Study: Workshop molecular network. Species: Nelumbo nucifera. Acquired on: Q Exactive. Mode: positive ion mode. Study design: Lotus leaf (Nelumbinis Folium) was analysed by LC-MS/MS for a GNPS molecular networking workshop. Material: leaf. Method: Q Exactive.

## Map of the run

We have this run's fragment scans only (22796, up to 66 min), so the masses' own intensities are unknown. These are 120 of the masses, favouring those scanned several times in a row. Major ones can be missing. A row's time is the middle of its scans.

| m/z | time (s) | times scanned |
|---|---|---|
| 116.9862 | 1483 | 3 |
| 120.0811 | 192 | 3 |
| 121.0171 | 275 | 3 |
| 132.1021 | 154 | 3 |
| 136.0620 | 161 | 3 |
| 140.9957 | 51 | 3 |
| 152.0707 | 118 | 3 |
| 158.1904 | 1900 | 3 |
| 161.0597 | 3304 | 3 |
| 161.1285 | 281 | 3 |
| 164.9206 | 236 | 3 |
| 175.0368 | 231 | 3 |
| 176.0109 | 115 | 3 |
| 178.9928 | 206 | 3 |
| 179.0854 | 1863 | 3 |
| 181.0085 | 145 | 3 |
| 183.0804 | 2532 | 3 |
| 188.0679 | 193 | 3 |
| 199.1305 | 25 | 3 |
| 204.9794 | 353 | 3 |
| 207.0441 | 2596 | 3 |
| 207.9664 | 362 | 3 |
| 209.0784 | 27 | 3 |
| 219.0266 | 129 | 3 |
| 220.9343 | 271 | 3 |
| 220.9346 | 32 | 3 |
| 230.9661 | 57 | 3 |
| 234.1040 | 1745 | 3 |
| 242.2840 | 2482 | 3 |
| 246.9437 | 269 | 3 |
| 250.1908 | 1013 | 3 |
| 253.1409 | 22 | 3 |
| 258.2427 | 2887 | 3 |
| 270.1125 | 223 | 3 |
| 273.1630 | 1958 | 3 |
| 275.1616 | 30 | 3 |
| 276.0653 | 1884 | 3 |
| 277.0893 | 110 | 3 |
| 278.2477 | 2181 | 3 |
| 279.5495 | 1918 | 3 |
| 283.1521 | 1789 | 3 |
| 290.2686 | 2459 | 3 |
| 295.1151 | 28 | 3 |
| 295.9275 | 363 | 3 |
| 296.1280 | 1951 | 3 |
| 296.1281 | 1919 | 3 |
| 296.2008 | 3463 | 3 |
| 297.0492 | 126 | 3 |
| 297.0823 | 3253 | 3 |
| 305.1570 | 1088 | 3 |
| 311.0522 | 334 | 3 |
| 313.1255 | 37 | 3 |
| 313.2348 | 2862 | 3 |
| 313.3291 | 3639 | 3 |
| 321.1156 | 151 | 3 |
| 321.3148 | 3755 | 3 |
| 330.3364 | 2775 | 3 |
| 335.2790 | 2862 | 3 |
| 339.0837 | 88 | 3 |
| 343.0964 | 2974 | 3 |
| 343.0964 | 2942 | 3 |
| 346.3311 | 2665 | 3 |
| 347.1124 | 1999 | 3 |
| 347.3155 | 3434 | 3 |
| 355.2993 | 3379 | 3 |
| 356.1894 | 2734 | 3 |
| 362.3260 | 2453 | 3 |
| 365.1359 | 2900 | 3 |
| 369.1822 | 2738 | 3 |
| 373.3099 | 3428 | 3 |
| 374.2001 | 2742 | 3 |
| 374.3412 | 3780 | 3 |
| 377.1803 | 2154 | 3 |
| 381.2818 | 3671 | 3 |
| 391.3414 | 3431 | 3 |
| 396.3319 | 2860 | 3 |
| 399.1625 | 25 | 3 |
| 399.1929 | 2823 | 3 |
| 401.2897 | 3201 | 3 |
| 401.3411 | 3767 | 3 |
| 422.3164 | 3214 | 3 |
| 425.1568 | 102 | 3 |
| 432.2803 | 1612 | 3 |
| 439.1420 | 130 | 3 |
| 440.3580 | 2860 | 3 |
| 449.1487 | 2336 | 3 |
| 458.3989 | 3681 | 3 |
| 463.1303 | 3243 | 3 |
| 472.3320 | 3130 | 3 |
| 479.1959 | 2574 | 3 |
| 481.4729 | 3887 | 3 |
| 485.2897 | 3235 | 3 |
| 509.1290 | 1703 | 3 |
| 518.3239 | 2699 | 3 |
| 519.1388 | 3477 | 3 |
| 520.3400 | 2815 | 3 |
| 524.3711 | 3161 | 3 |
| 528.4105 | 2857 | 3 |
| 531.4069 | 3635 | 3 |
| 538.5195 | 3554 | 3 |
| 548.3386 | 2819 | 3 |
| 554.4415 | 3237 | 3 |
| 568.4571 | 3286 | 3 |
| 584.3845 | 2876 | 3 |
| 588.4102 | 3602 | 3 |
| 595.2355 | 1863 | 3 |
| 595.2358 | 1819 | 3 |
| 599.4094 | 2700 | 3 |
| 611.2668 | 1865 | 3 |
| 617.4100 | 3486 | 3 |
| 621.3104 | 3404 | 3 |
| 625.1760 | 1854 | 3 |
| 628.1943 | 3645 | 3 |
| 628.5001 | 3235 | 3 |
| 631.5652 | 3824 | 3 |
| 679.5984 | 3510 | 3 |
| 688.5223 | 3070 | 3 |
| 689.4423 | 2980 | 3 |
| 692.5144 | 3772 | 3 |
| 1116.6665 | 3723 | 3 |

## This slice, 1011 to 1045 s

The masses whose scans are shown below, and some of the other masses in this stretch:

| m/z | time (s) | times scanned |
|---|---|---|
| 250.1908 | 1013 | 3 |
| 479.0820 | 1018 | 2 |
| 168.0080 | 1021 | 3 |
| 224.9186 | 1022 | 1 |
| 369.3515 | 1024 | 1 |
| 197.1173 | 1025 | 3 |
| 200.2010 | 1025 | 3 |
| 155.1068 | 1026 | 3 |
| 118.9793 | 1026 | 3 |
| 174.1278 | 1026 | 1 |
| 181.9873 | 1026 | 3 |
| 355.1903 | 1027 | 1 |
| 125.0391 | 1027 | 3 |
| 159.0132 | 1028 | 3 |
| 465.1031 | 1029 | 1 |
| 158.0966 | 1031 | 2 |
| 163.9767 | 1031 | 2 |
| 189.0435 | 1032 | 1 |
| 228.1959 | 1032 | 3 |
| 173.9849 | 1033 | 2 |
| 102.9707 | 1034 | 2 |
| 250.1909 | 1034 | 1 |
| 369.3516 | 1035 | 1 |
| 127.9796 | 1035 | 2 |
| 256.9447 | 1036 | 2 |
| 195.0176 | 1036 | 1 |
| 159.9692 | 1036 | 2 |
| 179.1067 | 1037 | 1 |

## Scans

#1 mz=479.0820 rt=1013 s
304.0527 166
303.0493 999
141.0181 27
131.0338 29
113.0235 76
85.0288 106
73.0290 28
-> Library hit: Quercetin-3-O-glucuronide; C21H18O13; [M+H]+; O=C(O)C1OC(Oc2c(-c3ccc(O)c(O)c3)oc3cc(O)cc(O)c3c2=O)C(O)C(O)C1O. Regioisomers cannot be ruled out by MS2. Class: Flavonoids.
Assigned peaks:
- 73.0290 = C3H5O2+
- 85.0288 = C4H5O2+
- 113.0235 = C5H5O3+
- 131.0338 = C5H7O4+
- 141.0181 = C6H5O4+
- 303.0493 = C15H11O7+

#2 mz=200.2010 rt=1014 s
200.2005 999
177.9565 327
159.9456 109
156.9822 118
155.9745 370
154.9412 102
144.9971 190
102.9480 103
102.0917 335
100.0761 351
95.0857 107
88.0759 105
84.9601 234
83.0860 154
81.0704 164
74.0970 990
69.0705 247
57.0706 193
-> Composition C12H26NO+; not identified further.
Assigned peaks:
- 57.0706 = C4H9+
- 69.0705 = C5H9+
- 81.0704 = C6H9+
- 83.0860 = C6H11+
- 95.0857 = C7H11+
- 200.2005 = precursor

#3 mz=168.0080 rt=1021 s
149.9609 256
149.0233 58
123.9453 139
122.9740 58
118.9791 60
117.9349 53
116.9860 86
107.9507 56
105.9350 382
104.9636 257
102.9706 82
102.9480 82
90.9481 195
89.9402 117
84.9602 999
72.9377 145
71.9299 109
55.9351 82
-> Reads as inorganic or metal-containing ion.

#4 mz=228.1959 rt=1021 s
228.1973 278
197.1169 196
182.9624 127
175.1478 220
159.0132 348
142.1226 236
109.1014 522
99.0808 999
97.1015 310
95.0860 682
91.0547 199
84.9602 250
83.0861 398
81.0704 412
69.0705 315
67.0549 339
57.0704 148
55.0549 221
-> Composition C13H26NO2+; not identified further.
Assigned peaks:
- 55.0549 = C4H7+
- 57.0704 = C4H9+
- 67.0549 = C5H7+
- 69.0705 = C5H9+
- 81.0704 = C6H9+
- 83.0861 = C6H11+
- 91.0547 = C7H7+
- 95.0860 = C7H11+
- 97.1015 = C7H13+
- 99.0808 = C6H11O+
- 109.1014 = C8H13+
- 175.1478 = C13H19+
- 228.1973 = precursor

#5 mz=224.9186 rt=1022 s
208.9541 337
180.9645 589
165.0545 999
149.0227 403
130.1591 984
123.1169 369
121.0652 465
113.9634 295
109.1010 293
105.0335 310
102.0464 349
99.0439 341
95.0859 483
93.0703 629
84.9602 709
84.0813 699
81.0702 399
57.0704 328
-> Formula: undetermined. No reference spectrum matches.

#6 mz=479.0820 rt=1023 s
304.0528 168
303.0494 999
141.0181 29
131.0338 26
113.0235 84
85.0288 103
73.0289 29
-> Quercetin-3-O-glucuronide, C21H18O13, [M+H]+, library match (level 2). SMILES O=C(O)C1OC(Oc2c(-c3ccc(O)c(O)c3)oc3cc(O)cc(O)c3c2=O)C(O)C(O)C1O No standard was run, so an isomer is possible.
Assigned peaks:
- 73.0289 = C3H5O2+
- 85.0288 = C4H5O2+
- 113.0235 = C5H5O3+
- 131.0338 = C5H7O4+
- 141.0181 = C6H5O4+
- 303.0494 = C15H11O7+

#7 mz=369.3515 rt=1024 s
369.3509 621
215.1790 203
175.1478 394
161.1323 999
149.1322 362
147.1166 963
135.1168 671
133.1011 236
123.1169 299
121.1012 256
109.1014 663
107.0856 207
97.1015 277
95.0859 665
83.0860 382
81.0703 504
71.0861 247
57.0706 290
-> Composition C27H45+; not identified further. Class: Steroids and steroid derivatives.
Assigned peaks:
- 57.0706 = C4H9+
- 71.0861 = C5H11+
- 81.0703 = C6H9+
- 83.0860 = C6H11+
- 95.0859 = C7H11+
- 97.1015 = C7H13+
- 107.0856 = C8H11+
- 109.1014 = C8H13+
- 121.1012 = C9H13+
- 123.1169 = C9H15+
- 133.1011 = C10H13+
- 135.1168 = C10H15+
- 147.1166 = C11H15+
- 149.1322 = C11H17+
- 161.1323 = C12H17+
- 175.1478 = C13H19+
- 215.1790 = C16H23+
- 369.3509 = precursor

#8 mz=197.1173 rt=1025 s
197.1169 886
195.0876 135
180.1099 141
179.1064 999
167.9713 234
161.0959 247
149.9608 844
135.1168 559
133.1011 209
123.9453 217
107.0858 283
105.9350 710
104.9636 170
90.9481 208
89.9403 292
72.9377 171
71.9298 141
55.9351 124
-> [M+H]+ of C11H16O3; best candidate, uncertain: Loliolide, CC1(C)CC(O)CC2(C)OC(=O)C=C12. Much of the strong signal is not assigned to this ion.

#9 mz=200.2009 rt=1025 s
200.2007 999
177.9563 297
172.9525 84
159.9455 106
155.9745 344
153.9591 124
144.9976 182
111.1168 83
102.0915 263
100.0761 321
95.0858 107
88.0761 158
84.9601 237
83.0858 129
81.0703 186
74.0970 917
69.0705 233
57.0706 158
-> Composition C12H26NO+; not identified further.
Assigned peaks:
- 57.0706 = C4H9+
- 69.0705 = C5H9+
- 81.0703 = C6H9+
- 83.0858 = C6H11+
- 95.0858 = C7H11+
- 111.1168 = C8H15+
- 200.2007 = precursor

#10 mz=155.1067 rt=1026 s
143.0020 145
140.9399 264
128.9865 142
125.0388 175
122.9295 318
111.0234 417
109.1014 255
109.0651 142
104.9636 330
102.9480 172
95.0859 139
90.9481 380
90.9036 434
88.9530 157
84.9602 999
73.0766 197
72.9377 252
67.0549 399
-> Ion C9H15O2+, likely [M+H]+ of C9H14O2; structure open. Much of the strong signal is not assigned to this ion.

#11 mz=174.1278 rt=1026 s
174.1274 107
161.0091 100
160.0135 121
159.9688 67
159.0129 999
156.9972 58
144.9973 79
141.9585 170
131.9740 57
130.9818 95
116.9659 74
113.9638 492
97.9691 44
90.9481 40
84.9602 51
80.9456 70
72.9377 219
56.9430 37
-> Ion formula probably C12H16N+. This spectrum alone may not be enough to confirm it. Much of the strong signal is not assigned to this ion.

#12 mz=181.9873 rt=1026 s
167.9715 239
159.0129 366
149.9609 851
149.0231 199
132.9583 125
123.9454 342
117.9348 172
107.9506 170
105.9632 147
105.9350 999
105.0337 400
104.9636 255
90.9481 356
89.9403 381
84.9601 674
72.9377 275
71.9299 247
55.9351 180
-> Reads as inorganic or metal-containing ion.

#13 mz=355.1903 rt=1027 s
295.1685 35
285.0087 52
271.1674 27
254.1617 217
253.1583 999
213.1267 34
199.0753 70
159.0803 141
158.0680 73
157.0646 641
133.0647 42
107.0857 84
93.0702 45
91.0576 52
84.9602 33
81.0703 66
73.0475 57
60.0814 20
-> Ion C22H27O4+, likely [M+H]+ of C22H26O4; structure open.
Ranked candidates for C22H26O4 [M+H]+:
- CC(=O)Oc1ccc2c(c1)CCC1C2=CCC2(C)C(OC(C)=O)CCC12 (0.37)
- none of these (0.63)
Assigned peaks:
- 81.0703 = C6H9+
- 93.0702 = C7H9+
- 107.0857 = C8H11+
- 133.0647 = C9H9O+
- 157.0646 = C11H9O+
- 159.0803 = C11H11O+
- 199.0753 = C13H11O2+
- 253.1583 = C18H21O+

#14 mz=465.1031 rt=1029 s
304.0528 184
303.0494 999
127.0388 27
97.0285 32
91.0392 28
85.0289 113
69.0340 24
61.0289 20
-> Composition C21H21O12+; not identified further. Class: Flavonoids.
Assigned peaks:
- 85.0289 = C4H5O2+
- 303.0494 = C15H11O7+

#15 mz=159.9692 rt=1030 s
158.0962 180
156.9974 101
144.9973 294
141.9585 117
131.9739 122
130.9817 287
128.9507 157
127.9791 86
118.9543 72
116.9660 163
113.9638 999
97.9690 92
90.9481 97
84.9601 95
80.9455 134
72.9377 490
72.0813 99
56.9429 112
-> Reads as inorganic or metal-containing ion.

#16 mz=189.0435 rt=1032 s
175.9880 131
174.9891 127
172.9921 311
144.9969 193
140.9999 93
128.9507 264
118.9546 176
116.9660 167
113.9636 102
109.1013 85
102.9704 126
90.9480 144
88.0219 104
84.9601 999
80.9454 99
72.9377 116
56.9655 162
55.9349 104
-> Formula: undetermined. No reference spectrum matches.

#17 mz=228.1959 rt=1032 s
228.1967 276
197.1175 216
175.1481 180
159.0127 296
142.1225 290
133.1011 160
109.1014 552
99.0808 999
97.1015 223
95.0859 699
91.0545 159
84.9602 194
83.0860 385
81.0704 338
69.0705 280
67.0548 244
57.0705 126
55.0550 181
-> Composition C13H26NO2+; not identified further.
Assigned peaks:
- 55.0550 = C4H7+
- 57.0705 = C4H9+
- 67.0548 = C5H7+
- 69.0705 = C5H9+
- 81.0704 = C6H9+
- 83.0860 = C6H11+
- 91.0545 = C7H7+
- 95.0859 = C7H11+
- 97.1015 = C7H13+
- 99.0808 = C6H11O+
- 109.1014 = C8H13+
- 133.1011 = C10H13+
- 175.1481 = C13H19+
- 228.1967 = precursor

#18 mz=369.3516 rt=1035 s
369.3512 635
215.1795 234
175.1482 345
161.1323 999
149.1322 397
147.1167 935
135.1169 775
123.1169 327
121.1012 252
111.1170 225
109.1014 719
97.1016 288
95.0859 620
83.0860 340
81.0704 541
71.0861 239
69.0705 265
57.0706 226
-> Composition C27H45+; not identified further.
Assigned peaks:
- 57.0706 = C4H9+
- 69.0705 = C5H9+
- 71.0861 = C5H11+
- 81.0704 = C6H9+
- 83.0860 = C6H11+
- 95.0859 = C7H11+
- 97.1016 = C7H13+
- 109.1014 = C8H13+
- 111.1170 = C8H15+
- 121.1012 = C9H13+
- 123.1169 = C9H15+
- 135.1169 = C10H15+
- 147.1167 = C11H15+
- 149.1322 = C11H17+
- 161.1323 = C12H17+
- 175.1482 = C13H19+
- 215.1795 = C16H23+
- 369.3512 = precursor

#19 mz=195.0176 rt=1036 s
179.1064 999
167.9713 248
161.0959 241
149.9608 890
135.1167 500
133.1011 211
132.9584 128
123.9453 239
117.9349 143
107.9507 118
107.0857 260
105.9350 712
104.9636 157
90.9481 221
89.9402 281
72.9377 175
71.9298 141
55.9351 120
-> Reads as inorganic or metal-containing ion.

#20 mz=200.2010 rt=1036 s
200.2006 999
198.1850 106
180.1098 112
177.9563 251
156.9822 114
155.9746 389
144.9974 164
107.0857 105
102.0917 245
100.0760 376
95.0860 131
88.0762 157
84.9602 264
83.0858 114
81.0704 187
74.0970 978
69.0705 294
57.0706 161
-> Composition C12H26NO+; not identified further.
Assigned peaks:
- 57.0706 = C4H9+
- 69.0705 = C5H9+
- 81.0704 = C6H9+
- 83.0858 = C6H11+
- 95.0860 = C7H11+
- 107.0857 = C8H11+
- 200.2006 = precursor

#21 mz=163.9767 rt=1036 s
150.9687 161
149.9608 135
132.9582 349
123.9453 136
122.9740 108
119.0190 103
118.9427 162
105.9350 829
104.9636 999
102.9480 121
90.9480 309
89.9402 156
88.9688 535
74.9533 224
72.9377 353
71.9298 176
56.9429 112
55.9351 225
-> Reads as inorganic or metal-containing ion.

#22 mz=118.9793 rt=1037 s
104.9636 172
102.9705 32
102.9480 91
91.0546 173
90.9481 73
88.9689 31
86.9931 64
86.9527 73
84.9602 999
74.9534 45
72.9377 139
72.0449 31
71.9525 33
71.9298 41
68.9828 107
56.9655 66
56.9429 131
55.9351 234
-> Reads as inorganic or metal-containing ion.

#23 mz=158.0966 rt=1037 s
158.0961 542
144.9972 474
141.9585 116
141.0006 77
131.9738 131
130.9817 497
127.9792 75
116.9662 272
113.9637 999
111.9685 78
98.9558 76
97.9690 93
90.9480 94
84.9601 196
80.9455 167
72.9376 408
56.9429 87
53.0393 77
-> Reads as inorganic or metal-containing ion.

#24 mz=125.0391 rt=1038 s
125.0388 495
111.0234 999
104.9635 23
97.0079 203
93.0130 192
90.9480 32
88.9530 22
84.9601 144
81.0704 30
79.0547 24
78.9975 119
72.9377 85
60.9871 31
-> Mass differences fit C2H4 to 97.0079, CH4O to 93.0130, C2H6O to 78.9975. Formula: undetermined. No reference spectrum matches.

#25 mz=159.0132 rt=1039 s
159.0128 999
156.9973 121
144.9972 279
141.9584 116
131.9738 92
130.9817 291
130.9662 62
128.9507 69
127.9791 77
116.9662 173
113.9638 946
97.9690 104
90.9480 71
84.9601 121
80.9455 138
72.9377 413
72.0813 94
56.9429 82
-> Reads as inorganic or metal-containing ion.

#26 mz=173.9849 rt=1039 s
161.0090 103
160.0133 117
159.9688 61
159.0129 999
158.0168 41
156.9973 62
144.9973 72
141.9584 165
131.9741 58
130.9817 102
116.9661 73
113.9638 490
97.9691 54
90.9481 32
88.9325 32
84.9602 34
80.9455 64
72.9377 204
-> Reads as inorganic or metal-containing ion.

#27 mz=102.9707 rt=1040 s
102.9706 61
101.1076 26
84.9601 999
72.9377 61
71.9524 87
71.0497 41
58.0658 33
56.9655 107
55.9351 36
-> Reads as inorganic or metal-containing ion.

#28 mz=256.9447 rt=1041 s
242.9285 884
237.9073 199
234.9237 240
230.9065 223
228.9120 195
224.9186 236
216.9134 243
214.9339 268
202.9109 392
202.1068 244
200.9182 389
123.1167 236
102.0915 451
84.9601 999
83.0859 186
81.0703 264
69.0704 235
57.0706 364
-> Mass differences fit CH4O to 224.9186, C2H2O to 214.9339. Formula: undetermined. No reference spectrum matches.

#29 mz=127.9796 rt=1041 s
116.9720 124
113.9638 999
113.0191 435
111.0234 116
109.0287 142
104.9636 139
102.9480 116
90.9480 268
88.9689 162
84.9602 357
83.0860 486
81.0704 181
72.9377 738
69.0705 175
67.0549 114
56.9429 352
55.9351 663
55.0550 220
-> Reads as iron adduct ion (FeC3H6NO+).

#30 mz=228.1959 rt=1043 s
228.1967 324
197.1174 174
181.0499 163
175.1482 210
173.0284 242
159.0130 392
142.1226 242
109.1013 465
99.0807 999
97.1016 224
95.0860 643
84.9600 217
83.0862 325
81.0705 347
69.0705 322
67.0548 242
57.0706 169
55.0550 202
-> Composition C13H26NO2+; not identified further.
Assigned peaks:
- 55.0550 = C4H7+
- 57.0706 = C4H9+
- 67.0548 = C5H7+
- 69.0705 = C5H9+
- 81.0705 = C6H9+
- 83.0862 = C6H11+
- 95.0860 = C7H11+
- 97.1016 = C7H13+
- 99.0807 = C6H11O+
- 109.1013 = C8H13+
- 175.1482 = C13H19+
- 228.1967 = precursor

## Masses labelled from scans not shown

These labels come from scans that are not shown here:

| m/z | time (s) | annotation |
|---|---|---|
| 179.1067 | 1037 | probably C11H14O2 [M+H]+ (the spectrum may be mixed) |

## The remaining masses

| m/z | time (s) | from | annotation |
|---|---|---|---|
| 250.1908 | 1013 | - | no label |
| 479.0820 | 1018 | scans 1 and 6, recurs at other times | putatively Quercetin-3-O-glucuronide or an isomer, C21H18O13 [M+H]+ (perhaps background, or a peak's tail) |
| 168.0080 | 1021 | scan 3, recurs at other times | probably an inorganic or metal-containing ion (perhaps background, or a peak's tail) |
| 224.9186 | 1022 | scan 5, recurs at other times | no label (perhaps background, or a peak's tail) |
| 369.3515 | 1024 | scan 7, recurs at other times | C27H45+ (perhaps background, or a peak's tail) |
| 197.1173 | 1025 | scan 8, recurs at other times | tentatively Loliolide, C11H16O3 [M+H]+ (the spectrum may be mixed) (perhaps background, or a peak's tail) |
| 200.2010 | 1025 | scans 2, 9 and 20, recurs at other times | C12H26NO+ (perhaps background, or a peak's tail) |
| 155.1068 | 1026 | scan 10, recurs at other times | probably C9H14O2 [M+H]+ (the spectrum may be mixed) (perhaps background, or a peak's tail) |
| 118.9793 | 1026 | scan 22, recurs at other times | probably an inorganic or metal-containing ion (perhaps background, or a peak's tail) |
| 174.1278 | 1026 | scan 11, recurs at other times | tentatively C12H16N+ (the spectrum may be mixed) (perhaps background, or a peak's tail) |
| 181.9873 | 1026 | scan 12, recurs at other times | probably an inorganic or metal-containing ion (perhaps background, or a peak's tail) |
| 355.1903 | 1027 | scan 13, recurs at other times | probably C22H26O4 [M+H]+ (perhaps background, or a peak's tail) |
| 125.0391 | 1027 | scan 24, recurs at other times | no label (perhaps background, or a peak's tail) |
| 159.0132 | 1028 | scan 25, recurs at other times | probably an inorganic or metal-containing ion (perhaps background, or a peak's tail) |
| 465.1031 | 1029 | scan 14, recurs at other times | C21H21O12+ (perhaps background, or a peak's tail) |
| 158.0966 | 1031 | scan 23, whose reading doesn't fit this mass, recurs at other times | no label (perhaps background, or a peak's tail) |
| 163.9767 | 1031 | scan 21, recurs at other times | probably an inorganic or metal-containing ion (perhaps background, or a peak's tail) |
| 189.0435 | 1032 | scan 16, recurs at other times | no label (perhaps background, or a peak's tail) |
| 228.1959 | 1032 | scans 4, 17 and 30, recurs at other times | C13H26NO2+ (perhaps background, or a peak's tail) |
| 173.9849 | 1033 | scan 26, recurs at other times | probably an inorganic or metal-containing ion (perhaps background, or a peak's tail) |
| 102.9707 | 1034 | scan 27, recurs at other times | probably an inorganic or metal-containing ion (perhaps background, or a peak's tail) |
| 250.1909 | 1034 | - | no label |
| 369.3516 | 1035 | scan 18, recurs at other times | C27H45+ (perhaps background, or a peak's tail) |
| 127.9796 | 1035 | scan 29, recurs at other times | probably an iron adduct ion (perhaps background, or a peak's tail) |
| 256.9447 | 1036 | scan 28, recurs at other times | no label (perhaps background, or a peak's tail) |
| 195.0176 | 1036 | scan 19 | probably an inorganic or metal-containing ion |
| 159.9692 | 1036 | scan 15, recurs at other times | probably an inorganic or metal-containing ion (perhaps background, or a peak's tail) |